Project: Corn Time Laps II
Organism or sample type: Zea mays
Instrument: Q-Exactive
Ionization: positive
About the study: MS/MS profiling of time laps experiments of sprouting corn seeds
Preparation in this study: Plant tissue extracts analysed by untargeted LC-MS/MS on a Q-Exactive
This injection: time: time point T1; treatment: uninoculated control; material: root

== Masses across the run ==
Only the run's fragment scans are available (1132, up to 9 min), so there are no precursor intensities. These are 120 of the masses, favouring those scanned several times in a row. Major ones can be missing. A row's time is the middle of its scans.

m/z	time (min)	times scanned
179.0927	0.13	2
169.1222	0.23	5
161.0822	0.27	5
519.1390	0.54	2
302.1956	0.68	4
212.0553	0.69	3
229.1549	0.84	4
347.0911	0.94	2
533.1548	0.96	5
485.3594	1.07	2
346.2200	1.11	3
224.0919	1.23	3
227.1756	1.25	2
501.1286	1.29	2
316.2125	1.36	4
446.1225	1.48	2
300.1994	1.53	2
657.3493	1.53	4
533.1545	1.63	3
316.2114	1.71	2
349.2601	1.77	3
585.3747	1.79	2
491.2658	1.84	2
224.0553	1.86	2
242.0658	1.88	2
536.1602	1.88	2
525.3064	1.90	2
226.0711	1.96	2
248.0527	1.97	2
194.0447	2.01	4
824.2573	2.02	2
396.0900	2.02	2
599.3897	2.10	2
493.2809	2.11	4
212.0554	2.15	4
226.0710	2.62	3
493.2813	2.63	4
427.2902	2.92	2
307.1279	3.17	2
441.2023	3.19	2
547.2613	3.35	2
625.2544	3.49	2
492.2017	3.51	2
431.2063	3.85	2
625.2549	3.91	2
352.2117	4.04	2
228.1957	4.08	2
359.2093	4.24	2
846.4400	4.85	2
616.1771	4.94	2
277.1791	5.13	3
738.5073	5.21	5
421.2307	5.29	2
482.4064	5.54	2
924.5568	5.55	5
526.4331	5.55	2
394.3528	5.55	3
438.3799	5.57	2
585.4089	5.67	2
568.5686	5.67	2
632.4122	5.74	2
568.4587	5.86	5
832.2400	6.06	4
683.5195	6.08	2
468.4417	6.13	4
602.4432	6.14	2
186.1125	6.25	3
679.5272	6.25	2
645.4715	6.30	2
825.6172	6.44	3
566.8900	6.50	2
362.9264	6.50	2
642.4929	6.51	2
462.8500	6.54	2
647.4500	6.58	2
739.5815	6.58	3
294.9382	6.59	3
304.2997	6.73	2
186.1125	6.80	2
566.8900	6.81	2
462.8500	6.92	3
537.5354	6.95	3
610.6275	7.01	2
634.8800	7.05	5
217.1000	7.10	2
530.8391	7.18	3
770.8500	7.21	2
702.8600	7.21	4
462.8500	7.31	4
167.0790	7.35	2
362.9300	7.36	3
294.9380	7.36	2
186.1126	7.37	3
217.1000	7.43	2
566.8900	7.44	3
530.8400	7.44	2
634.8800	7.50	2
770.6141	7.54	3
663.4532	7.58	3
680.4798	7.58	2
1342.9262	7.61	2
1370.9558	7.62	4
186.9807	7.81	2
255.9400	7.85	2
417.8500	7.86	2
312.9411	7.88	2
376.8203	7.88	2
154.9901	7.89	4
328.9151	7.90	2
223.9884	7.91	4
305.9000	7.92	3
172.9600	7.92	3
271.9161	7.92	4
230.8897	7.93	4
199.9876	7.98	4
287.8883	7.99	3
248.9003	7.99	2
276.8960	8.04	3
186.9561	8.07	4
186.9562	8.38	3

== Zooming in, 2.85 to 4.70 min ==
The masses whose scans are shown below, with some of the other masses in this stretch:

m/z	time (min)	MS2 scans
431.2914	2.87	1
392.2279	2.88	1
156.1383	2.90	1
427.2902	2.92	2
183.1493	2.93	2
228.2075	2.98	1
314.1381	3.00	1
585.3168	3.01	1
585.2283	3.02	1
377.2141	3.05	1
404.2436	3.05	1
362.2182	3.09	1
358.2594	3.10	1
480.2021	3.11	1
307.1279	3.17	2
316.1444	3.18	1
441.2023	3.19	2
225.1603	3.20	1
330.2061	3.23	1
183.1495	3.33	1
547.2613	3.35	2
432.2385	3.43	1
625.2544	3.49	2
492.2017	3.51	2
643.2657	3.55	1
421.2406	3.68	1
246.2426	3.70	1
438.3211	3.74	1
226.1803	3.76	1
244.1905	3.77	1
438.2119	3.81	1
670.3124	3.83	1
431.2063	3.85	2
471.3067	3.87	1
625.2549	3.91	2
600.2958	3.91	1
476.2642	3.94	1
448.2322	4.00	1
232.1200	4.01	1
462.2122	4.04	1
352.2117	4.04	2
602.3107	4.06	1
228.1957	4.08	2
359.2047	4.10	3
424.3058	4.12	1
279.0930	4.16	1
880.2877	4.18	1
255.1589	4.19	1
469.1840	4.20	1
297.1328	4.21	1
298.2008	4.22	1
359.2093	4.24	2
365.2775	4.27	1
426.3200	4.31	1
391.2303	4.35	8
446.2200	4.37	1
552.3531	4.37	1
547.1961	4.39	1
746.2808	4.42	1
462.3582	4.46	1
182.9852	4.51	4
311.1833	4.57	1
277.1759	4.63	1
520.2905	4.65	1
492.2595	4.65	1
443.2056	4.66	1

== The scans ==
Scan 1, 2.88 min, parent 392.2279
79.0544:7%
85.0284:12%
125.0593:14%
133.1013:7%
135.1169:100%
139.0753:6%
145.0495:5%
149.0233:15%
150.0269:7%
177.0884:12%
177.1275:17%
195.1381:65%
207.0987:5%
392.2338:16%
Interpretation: Fragment formulas: 195.1381 C12H19O2+, 177.1275 C12H17O+, 135.1169 C10H15+, 133.1013 C10H13+, 125.0593 C7H9O2+, 85.0284 C4H5O2+. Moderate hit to 2-[2-[(Z)-pent-2-enyl]-3-[3,4,5-trihydroxy-6-(hydroxymethyl)oxan-2-yl]oxycyclopentyl]acetic acid, C1(CC(=O)O)CCC(OC2OC(CO)C(O)C(O)C2O)C1CC=CCC; C18H30O8 as [M+NH4]+. The formula is firmer than the structure.

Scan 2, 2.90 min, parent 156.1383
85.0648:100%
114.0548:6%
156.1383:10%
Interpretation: The ion is C9H18NO+.

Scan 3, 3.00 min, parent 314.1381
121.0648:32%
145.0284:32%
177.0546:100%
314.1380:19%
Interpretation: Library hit: feruloyltyramine; C18H19NO4; [M+H]+; COc1cc(C=CC(=O)NCCc2ccc(O)cc2)ccc1O. No standard was run, so an isomer is possible.

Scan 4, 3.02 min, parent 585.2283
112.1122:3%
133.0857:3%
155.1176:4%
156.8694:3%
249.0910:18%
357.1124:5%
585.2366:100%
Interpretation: Formula candidates: C26H37N2O13+ 0.28. Small ions: 112.1122 C7H14N+.

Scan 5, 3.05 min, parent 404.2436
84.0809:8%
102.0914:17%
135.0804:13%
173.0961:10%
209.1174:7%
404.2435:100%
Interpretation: Likely formula C23H33NO5 ([M+H]+, ion C23H34NO5+). Class: Benzene and substituted derivatives.
Structure candidates for C23H33NO5 [M+H]+, most likely first:
  CN(C)CC(O)COc1ccc(C(C)(C)c2ccc(OCC(O)CO)cc2)cc1 (in silico) (10%)
  CCNCC(O)COc1ccc(C(C)(C)c2ccc(OCC(O)CO)cc2)cc1 (in silico) (9%)
  something else (81%)

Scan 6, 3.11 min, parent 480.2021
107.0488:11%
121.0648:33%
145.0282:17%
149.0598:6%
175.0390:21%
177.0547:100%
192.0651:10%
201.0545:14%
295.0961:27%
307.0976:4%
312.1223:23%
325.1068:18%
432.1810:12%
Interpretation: Likely formula C27H29NO7 ([M+H]+, ion C27H30NO7+).
Structure candidates for C27H29NO7 [M+H]+, most likely first:
  COc1cc(C=CC(=O)NCCc2ccc(O)cc2)ccc1OC(CO)C(O)c1ccc(O)cc1 (in silico) (16%)
  something else (84%)

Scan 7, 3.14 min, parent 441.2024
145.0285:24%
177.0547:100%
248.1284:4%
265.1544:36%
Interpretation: Level 3: C24H28N2O6 | [M+H]+ | Diferuloyl putrescine or isomer | COc1cc(C=CC(=O)NCCCCNC(=O)C=Cc2ccc(O)c(OC)c2)ccc1O

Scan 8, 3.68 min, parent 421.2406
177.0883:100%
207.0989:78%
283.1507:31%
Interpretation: Fragment formulas: 283.1507 C10H23N2O7+, 207.0989 C8H11N6O+, 177.0883 C7H9N6+. [M+H]+ of C16H32N6O7, probably COCOCN(COC)c1nc(N(COC)COC)nc(N(COC)COC)n1. Class: Organonitrogen compounds.
Structure candidates for C16H32N6O7 [M+H]+, most likely first:
  COCOCN(COC)c1nc(N(COC)COC)nc(N(COC)COC)n1 (75%)
  something else (25%)

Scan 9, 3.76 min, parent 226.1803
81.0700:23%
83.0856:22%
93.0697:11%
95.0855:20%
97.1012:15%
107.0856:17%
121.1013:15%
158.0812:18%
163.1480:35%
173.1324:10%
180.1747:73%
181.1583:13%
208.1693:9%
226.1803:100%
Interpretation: Fragments: 180.1747 C12H22N+, 163.1480 C12H19+, 83.0856 C6H11+, 81.0700 C6H9+. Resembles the [M+H-H2O]+ spectrum of Brassylic acid (O=C(O)CCCCCCCCCCCC(=O)O, m/z 227.1642); the precursor differs by +HN -O. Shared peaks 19, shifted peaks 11. That gives C13H24NO2+. The link is tentative.

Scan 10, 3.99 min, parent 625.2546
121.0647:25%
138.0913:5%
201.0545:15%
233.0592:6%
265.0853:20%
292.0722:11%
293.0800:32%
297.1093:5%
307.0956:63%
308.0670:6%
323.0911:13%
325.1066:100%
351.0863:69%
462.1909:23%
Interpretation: [M+H]+ of C36H36N2O8; best candidate, uncertain: Grossamide or its isomer, COc1cc(C2Oc3c(OC)cc(C=CC(=O)NCCc4ccc(O)cc4)cc3C2C(=O)NCCc2ccc(O)cc2)ccc1O. Class: 2-arylbenzofuran flavonoids.
Structure candidates for C36H36N2O8 [M+H]+, most likely first:
  Grossamide or its isomer, COc1cc(C2Oc3c(OC)cc(C=CC(=O)NCCc4ccc(O)cc4)cc3C2C(=O)NCCc2ccc(O)cc2)ccc1O (50%)
  COc1cc(C=C(Oc2ccc(C=CC(=O)NCCc3ccc(O)cc3)cc2OC)C(=O)NCCc2ccc(O)cc2)ccc1O (3%)
  something else (47%)

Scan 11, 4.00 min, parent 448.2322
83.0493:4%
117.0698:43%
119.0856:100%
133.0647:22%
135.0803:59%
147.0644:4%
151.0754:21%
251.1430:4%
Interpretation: Best ion formula, uncertain: C24H34NO7+.

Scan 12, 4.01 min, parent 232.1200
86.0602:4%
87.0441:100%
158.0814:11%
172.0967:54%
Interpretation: Small ions: 158.0814 C7H12NO3+, 87.0441 C4H7O2+.

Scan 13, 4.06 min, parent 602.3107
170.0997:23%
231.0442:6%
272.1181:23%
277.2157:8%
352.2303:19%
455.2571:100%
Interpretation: Best ion formula, uncertain: C28H48N3O9S+. A better scan would help confirm this.

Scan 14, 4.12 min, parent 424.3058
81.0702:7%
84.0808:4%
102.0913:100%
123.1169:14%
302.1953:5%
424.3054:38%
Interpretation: Likely formula C24H41NO5 ([M+H]+, ion C24H42NO5+).

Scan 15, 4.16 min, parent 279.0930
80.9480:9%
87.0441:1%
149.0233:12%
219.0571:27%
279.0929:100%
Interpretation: The ion is C18H16OP+.

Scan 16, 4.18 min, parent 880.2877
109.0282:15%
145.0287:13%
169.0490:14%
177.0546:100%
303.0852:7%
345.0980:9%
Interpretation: Peaks explained: 177.0546 C10H9O3+, 109.0282 C6H5O2+. Tentatively COc1cc(C=CC(=O)OCC2OC(COC(C)=O)(OC3OC(COC(C)=O)C(O)C(OC(C)=O)C3OC(C)=O)C(OC(=O)C=Cc3ccc(O)c(OC)c3)C2O)ccc1O or a related isomer (C40H46O21, [M+NH4]+).

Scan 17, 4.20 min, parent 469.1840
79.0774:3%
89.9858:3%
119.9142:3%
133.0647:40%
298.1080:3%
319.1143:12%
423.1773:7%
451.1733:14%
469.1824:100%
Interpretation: The ion is C24H30NaO8+. A better scan would help confirm this.

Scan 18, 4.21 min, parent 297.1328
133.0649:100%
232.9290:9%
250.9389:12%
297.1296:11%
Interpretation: Best ion formula, uncertain: C15H21O6+. A better scan would help confirm this.

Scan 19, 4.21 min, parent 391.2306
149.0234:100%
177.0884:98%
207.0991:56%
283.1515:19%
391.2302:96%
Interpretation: Assigned product ions: 207.0991 C8H11N6O+, 177.0884 C7H9N6+, 149.0234 C8H5O3+. [M+H]+ of C15H30N6O6, probably Hexa(methoxymethyl)melamine, COCN(COC)c1nc(N(COC)COC)nc(N(COC)COC)n1.
Structure candidates for C15H30N6O6 [M+H]+, most likely first:
  Hexa(methoxymethyl)melamine, COCN(COC)c1nc(N(COC)COC)nc(N(COC)COC)n1 (79%)
  something else (21%)

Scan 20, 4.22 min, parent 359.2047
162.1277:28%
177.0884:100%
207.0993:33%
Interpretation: The ion is C14H27N6O5+. Class: Organonitrogen compounds. A better scan would help confirm this.

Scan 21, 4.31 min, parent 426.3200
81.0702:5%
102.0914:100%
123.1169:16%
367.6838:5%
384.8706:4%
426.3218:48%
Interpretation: Likely formula C24H43NO5 ([M+H]+, ion C24H44NO5+).

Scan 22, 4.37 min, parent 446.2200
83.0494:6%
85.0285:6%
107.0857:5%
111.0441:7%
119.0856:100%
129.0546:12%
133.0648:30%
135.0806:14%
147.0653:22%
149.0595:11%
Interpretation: Formula candidates: C21H36NO7S+ 0.90. Small ions: 135.0806 C9H11O+, 119.0856 C9H11+, 111.0441 C6H7O2+, 85.0285 C4H5O2+, 83.0494 C5H7O+.

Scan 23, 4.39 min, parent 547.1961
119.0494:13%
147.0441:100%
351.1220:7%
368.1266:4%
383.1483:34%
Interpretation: Likely formula C31H30O9 ([M+H]+, ion C31H31O9+).

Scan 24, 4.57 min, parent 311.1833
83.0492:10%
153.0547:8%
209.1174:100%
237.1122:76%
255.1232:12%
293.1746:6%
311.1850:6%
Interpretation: Fragment formulas: 293.1746 C17H25O4+, 255.1232 C13H19O5+, 237.1122 C13H17O4+, 209.1174 C12H17O3+, 153.0547 C8H9O3+, 83.0492 C5H7O+. Likely formula C17H26O5 ([M+H]+, ion C17H27O5+).

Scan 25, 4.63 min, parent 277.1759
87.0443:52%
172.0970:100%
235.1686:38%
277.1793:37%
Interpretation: Likely formula C12H24N2O5 ([M+H]+, ion C12H25N2O5+). A better scan would help confirm this.

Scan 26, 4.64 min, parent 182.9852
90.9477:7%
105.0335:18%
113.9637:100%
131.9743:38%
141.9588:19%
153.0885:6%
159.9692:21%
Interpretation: Reads as inorganic or metal-containing ion.

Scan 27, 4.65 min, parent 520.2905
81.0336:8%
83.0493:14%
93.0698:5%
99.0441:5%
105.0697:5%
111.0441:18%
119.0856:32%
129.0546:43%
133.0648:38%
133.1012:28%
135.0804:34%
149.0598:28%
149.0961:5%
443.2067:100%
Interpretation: Likely formula C28H38O8 ([M+NH4]+, ion C28H42NO8+).

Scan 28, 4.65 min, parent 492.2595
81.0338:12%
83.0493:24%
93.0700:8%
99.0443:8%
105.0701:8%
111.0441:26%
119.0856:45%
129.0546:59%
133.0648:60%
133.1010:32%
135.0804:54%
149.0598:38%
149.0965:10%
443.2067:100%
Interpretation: Likely formula C26H34O8 ([M+NH4]+, ion C26H38NO8+).

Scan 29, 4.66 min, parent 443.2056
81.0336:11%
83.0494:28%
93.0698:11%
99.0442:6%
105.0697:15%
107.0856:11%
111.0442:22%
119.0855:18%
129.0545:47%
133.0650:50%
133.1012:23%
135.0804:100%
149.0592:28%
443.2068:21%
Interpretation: Best ion formula, uncertain: C25H31O7+.

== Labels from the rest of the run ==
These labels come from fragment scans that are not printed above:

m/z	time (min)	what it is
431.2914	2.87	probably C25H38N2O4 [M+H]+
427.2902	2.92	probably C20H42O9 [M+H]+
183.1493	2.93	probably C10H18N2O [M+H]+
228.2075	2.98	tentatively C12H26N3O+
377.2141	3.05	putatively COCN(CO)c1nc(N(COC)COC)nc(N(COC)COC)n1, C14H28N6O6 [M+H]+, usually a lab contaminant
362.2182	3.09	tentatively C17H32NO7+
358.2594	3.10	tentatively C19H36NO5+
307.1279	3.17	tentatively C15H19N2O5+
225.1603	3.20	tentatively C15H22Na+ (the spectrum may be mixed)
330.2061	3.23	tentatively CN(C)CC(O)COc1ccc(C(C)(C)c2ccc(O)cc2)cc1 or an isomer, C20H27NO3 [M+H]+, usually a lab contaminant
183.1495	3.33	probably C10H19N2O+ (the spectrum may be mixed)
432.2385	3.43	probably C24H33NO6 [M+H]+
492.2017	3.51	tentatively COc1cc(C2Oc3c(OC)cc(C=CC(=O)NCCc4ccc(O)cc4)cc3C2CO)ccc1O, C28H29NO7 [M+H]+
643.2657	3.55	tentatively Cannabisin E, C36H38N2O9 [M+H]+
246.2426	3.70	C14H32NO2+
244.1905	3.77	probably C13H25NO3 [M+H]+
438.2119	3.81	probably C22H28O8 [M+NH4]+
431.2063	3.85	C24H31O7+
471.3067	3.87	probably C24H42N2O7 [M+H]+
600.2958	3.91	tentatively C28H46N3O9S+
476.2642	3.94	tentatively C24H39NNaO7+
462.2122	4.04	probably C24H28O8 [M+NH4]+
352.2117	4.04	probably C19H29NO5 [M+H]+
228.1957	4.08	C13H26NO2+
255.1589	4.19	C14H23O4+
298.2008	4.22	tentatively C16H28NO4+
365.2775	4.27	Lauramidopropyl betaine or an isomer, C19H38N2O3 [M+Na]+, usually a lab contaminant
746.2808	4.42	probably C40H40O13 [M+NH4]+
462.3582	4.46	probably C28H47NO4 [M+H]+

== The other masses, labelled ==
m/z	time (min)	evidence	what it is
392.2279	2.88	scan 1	tentatively 2-[2-[(Z)-pent-2-enyl]-3-[3,4,5-trihydroxy-6-(hydroxymethyl)oxan-2-yl]oxycyclopentyl]acetic acid or an isomer, C18H30O8 [M+NH4]+
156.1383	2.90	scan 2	C9H18NO+
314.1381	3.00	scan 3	putatively feruloyltyramine, C18H19NO4 [M+H]+
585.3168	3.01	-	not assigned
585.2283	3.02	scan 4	not assigned
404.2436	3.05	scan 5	probably C23H33NO5 [M+H]+
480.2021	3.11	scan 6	probably C27H29NO7 [M+H]+
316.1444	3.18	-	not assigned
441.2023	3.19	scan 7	tentatively Diferuloyl putrescine or an isomer, C24H28N2O6 [M+H]+
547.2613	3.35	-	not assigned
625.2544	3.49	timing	probably [M+H-H2O]+ of the molecule that gives 643.2657 (tentatively Cannabisin E)
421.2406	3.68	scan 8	likely COCOCN(COC)c1nc(N(COC)COC)nc(N(COC)COC)n1, C16H32N6O7 [M+H]+, usually a lab contaminant
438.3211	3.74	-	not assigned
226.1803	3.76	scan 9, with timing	probably [M+H-H2O]+ of the molecule that gives 244.1905 (C13H25NO3)
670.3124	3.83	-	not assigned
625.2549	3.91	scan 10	tentatively Grossamide or its isomer, C36H36N2O8 [M+H]+
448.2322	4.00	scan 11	tentatively C24H34NO7+
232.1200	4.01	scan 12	not assigned
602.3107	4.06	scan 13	tentatively C28H48N3O9S+
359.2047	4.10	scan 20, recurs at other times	probably C14H27N6O5+ (perhaps background, or a peak's tail)
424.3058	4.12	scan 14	probably C24H41NO5 [M+H]+
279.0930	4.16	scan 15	probably C18H16OP+
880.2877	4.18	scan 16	tentatively COc1cc(C=CC(=O)OCC2OC(COC(C)=O)(OC3OC(COC(C)=O)C(O)C(OC(C)=O)C3OC(C)=O)C(OC(=O)C=Cc3ccc(O)c(OC)c3)C2O)ccc1O or an isomer, C40H46O21 [M+NH4]+
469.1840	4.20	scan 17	probably C24H30NaO8+
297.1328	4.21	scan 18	tentatively C15H21O6+
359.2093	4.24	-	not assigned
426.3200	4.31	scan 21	probably C24H43NO5 [M+H]+
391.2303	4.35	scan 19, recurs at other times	likely Hexa(methoxymethyl)melamine, C15H30N6O6 [M+H]+, usually a lab contaminant (perhaps background, or a peak's tail)
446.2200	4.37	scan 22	not assigned
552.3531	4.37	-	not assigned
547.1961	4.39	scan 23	probably C31H30O9 [M+H]+
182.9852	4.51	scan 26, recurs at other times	probably an inorganic or metal-containing ion (perhaps background, or a peak's tail)
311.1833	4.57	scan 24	probably C17H26O5 [M+H]+
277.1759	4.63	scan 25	probably C12H24N2O5 [M+H]+
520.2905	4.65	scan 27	probably C28H38O8 [M+NH4]+
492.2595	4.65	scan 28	probably C26H34O8 [M+NH4]+
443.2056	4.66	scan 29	tentatively C25H31O7+

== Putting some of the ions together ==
- At 3.55 min, 2 masses probably come from one molecule, tentatively Cannabisin E (C36H38N2O9): 643.2657 [M+H]+ and 625.2544 [M+H-H2O]+.
- At 3.77 min, 2 masses probably come from one molecule, C13H25NO3: 244.1905 [M+H]+ and 226.1803 [M+H-H2O]+.